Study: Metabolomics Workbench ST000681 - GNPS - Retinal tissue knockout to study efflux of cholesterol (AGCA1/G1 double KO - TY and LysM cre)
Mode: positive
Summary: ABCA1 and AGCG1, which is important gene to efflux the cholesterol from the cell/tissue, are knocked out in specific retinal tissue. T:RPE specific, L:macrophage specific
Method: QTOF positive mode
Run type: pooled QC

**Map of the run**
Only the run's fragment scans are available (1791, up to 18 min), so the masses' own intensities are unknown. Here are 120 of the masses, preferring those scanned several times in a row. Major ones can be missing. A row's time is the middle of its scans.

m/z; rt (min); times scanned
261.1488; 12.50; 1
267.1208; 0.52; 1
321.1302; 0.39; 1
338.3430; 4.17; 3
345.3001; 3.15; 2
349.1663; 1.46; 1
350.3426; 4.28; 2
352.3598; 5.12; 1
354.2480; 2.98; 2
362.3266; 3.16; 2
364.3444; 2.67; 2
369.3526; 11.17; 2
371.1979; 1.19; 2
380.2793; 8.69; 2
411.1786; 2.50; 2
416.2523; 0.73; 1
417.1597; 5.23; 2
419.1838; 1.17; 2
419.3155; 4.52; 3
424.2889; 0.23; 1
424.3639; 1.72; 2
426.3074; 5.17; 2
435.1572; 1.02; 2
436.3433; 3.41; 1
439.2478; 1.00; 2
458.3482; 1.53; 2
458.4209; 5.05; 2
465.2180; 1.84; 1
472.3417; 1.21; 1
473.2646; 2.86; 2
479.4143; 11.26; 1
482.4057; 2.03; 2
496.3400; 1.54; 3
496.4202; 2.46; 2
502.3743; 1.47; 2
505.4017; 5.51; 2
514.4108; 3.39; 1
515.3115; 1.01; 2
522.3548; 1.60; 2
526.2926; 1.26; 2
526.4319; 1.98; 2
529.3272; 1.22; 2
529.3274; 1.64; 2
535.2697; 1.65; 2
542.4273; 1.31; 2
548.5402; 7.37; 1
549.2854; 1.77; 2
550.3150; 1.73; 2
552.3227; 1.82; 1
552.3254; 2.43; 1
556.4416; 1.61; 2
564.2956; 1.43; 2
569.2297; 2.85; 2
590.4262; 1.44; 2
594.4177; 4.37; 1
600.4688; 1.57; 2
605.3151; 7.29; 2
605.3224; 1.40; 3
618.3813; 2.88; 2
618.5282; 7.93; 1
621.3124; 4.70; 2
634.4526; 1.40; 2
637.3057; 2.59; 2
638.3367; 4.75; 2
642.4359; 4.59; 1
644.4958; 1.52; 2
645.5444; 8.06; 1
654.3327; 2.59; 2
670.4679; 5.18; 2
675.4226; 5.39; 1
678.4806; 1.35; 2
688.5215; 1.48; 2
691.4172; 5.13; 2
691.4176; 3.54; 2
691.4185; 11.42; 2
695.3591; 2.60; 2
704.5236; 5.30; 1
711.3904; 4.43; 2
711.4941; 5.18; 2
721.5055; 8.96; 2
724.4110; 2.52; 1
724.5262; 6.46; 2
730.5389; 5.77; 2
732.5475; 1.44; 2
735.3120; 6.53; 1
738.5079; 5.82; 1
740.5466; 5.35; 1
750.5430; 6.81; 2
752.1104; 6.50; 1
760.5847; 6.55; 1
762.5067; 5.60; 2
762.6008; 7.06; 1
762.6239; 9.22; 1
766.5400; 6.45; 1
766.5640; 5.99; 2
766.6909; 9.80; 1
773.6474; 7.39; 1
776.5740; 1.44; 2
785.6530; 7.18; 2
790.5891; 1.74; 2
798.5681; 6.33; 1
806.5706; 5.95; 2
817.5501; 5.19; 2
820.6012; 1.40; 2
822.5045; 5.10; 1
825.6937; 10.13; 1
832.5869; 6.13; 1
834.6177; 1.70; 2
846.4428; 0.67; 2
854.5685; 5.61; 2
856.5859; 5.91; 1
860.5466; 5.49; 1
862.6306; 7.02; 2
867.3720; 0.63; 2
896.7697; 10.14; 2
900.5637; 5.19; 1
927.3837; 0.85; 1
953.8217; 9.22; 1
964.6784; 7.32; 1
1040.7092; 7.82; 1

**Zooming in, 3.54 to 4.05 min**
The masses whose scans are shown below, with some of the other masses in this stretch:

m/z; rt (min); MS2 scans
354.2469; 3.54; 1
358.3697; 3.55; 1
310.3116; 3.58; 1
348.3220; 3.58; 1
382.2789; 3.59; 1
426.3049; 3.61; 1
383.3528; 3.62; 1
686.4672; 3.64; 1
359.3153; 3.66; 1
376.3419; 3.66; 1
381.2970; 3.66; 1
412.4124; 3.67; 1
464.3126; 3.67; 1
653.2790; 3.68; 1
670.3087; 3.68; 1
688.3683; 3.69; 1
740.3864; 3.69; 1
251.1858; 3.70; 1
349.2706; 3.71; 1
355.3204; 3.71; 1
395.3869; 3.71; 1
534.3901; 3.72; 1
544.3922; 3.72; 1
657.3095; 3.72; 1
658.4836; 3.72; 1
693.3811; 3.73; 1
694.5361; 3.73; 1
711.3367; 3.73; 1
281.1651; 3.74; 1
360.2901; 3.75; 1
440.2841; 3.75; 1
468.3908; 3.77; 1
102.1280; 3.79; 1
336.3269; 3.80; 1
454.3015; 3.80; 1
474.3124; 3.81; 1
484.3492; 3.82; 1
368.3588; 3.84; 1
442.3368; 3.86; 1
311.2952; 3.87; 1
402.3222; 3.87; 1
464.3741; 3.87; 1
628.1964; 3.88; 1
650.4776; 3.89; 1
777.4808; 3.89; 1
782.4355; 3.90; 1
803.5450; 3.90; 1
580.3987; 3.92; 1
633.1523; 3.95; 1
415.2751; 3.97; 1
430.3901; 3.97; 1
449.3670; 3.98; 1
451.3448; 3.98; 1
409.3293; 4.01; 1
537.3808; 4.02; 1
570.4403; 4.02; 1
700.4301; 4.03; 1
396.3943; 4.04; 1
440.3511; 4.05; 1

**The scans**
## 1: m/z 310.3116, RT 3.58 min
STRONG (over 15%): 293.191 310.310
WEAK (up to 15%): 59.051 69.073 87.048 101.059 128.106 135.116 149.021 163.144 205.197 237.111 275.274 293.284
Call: Losses from the precursor: NH3 to 293.284, H2O + NH3 to 275.274.

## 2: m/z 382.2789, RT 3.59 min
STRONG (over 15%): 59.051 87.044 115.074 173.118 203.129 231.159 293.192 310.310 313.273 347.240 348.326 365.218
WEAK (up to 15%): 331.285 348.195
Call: Losses from the precursor: H2O + NH3 to 347.240. By mass alone: 87.044 C4H7O2+.

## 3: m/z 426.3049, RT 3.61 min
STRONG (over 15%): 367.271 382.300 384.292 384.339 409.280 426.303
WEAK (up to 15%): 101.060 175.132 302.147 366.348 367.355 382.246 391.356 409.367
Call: Losses from the precursor: NH3 to 409.280, C2H2O to 384.292.

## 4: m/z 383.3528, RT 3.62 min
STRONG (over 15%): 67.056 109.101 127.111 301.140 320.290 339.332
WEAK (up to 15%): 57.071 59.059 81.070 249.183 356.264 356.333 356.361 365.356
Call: Ion formula probably C24H47O3+.

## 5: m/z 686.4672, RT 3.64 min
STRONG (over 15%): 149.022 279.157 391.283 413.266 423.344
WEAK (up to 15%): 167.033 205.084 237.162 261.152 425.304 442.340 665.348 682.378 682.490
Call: C40H64NO8+; most likely C40H60O8 as [M+NH4]+. No structure assigned. Another ion of the same compound would help confirm this.
Assigned peaks: 149.022 C8H5O3+; 167.033 C8H7O4+; 279.157 C16H23O4+; 391.283 C24H39O4+; 413.266 C26H37O4+; 423.344 C26H47O4+

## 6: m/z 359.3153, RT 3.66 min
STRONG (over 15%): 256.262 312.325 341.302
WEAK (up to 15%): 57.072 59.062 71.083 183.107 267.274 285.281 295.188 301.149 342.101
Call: The ion is C21H43O4+. A better scan would help confirm this. Some main peaks are unassigned, so the spectrum may be mixed.

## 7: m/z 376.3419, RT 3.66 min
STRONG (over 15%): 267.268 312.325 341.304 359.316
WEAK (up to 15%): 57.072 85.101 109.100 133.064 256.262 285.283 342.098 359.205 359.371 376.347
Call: The ion is C21H46NO4+.
Assigned peaks: 256.262 C16H34NO+; 267.268 C18H35O+; 312.325 C20H42NO+ (loss of CH2O2 + H2O); 341.304 C21H41O3+ (loss of H2O + NH3); 359.316 C21H43O4+ (loss of NH3)

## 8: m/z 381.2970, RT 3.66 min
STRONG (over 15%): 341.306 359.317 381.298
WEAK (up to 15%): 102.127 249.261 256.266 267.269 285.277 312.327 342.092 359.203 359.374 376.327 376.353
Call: C21H42NaO4+; most likely C21H42O4 as [M+Na]+. No structure assigned. Another ion of the same compound would help confirm this.
Assigned peaks: 267.269 C18H35O+; 341.306 C21H41O3+ (loss of HNaO); 381.298 C21H42NaO4+ precursor

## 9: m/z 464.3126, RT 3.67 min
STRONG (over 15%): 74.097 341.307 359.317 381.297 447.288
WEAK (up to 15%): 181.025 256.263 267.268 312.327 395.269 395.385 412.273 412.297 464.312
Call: Candidate ion formulas, none certain: C25H42N3O5+, score 0.61; C23H47NO6P+, score 0.37. Under C25H42N3O5+: fragments: 447.288 C25H39N2O5+, 381.297 C23H41O4+, 267.268 C18H35O+, 181.025 C7H5N2O4+, 74.097 C4H12N+. Losses from the precursor: NH3 to 447.288.

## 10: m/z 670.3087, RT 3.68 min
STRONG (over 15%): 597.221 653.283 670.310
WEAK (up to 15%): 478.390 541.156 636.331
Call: Candidate ion formulas, none certain: C32H48NO14+, score 0.46. Losses from the precursor: NH3 to 653.283.

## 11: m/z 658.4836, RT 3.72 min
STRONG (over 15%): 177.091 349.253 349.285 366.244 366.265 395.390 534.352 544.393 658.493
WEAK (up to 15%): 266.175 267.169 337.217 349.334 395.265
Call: Candidate ion formulas, none certain: C35H68N3O6S+, score 0.14.

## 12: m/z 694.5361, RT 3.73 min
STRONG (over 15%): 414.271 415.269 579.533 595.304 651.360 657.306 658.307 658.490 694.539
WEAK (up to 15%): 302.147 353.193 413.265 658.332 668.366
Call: Ion formula probably C37H77NO8P+.

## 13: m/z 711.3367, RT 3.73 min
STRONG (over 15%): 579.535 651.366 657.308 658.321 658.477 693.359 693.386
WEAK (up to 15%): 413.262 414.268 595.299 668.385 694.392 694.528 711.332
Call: Losses from the precursor: 3 H2O to 657.308.

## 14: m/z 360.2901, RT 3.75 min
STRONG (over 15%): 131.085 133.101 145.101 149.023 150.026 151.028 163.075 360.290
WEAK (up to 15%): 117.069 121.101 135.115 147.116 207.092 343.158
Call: The ion is C23H38NO2+. A better scan would help confirm this. Some main peaks are unassigned, so the spectrum may be mixed.

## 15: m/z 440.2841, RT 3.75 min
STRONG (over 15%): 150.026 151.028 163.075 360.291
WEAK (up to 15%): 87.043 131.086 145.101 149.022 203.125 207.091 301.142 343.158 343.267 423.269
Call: By mass alone: 131.086 C10H11+, 87.043 C4H7O2+.

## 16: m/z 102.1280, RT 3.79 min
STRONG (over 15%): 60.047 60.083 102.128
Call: Ion formula probably C6H16N+. Some main peaks are unassigned, so the spectrum may be mixed.

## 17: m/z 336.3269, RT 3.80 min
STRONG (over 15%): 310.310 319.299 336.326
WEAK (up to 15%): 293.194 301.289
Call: Ion formula probably C22H42NO+.
Assigned peaks: 301.289 C22H37+ (loss of H2O + NH3); 310.310 C20H40NO+ (loss of C2H2); 319.299 C22H39O+ (loss of NH3); 336.326 C22H42NO+ precursor

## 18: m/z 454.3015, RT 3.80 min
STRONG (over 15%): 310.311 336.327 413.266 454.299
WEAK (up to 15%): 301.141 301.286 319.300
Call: No confident match or formula.

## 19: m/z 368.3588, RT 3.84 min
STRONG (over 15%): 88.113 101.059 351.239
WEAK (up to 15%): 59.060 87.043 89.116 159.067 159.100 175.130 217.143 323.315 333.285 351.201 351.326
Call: By mass alone: 88.113 C5H14N+, 59.060 C2H7N2+.

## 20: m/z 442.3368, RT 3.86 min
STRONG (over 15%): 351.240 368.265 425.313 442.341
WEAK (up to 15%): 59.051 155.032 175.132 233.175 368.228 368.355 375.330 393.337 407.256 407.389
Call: No confident match or formula.

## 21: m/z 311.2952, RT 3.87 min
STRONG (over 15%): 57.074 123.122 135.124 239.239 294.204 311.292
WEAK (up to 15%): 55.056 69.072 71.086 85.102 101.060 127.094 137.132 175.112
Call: The ion is C20H39O2+. A better scan would help confirm this.

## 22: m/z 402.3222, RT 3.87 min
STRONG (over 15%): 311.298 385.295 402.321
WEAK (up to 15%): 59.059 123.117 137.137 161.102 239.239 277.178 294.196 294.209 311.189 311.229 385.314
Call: Losses from the precursor: NH3 to 385.295. By mass alone: 123.117 C9H15+.

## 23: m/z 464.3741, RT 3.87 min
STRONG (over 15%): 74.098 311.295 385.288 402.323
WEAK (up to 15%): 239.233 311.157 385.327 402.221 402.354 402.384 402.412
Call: The ion is C28H50NO4+. A better scan would help confirm this. Some main peaks are unassigned, so the spectrum may be mixed.

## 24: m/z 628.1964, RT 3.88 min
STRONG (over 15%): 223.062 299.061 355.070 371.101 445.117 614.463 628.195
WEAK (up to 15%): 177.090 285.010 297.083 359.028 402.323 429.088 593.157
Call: Reads as siloxane background ion.

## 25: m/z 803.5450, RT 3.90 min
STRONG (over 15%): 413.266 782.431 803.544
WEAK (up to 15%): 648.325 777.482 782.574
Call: Ion formula probably C48H76NaO8+.

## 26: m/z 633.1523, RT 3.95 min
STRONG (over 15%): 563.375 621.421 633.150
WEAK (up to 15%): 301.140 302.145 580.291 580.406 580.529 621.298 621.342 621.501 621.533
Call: Reads as siloxane background ion. A better scan would help confirm this.

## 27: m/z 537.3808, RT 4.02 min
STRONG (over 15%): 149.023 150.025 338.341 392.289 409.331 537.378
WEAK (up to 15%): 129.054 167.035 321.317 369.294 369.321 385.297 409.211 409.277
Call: Ion formula probably C31H53O7+.
Assigned peaks: 129.054 C6H9O3+; 149.023 C8H5O3+; 167.035 C8H7O4+; 321.317 C22H41O+; 385.297 C22H41O5+; 409.331 C25H45O4+; 537.378 C31H53O7+ precursor

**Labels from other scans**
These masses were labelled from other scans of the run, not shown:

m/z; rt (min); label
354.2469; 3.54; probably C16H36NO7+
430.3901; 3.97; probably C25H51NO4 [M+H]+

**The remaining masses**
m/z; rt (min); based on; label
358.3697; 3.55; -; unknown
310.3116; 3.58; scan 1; unknown
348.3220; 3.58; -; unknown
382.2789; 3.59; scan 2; unknown
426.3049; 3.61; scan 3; unknown
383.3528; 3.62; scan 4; tentatively C24H47O3+
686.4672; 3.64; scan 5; probably C40H60O8 [M+NH4]+
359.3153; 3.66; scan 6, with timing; probably [M+H]+ of the molecule that gives 381.2970 (C21H42O4)
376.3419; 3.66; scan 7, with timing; probably [M+NH4]+ of the molecule that gives 381.2970 (C21H42O4)
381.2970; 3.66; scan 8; probably C21H42O4 [M+Na]+
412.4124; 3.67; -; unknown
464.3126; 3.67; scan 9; unknown
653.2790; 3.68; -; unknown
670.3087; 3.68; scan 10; unknown
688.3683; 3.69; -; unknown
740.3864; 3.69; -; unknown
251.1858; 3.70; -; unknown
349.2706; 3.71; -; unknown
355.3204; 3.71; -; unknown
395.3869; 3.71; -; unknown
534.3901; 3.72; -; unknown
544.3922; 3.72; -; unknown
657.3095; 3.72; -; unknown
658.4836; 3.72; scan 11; unknown
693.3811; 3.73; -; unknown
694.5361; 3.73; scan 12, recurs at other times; tentatively C37H77NO8P+ (perhaps background, or a peak's tail)
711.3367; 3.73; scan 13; unknown
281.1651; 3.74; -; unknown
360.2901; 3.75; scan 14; probably C23H38NO2+ (the spectrum may be mixed)
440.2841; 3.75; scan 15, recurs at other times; unknown (perhaps background, or a peak's tail)
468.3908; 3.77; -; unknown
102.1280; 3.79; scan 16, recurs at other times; tentatively C6H16N+ (the spectrum may be mixed) (perhaps background, or a peak's tail)
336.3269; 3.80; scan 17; tentatively C22H42NO+
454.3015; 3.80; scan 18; unknown
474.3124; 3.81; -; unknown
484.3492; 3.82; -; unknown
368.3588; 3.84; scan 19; unknown
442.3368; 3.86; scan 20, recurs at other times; unknown (perhaps background, or a peak's tail)
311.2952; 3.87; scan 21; probably C20H39O2+
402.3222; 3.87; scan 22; unknown
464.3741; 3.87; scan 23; probably C28H50NO4+ (the spectrum may be mixed)
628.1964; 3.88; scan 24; probably a siloxane background ion
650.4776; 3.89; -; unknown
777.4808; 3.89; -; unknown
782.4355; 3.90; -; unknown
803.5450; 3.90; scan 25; tentatively C48H76NaO8+
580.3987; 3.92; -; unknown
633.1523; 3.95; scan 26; probably a siloxane background ion
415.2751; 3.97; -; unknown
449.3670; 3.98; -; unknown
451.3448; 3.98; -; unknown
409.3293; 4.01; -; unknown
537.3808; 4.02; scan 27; tentatively C31H53O7+
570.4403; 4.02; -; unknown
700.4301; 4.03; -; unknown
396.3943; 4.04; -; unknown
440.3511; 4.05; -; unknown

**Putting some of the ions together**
- At 3.66 min, 3 masses probably come from one molecule, C21H42O4: 381.2970 [M+Na]+, 359.3153 [M+H]+ and 376.3419 [M+NH4]+.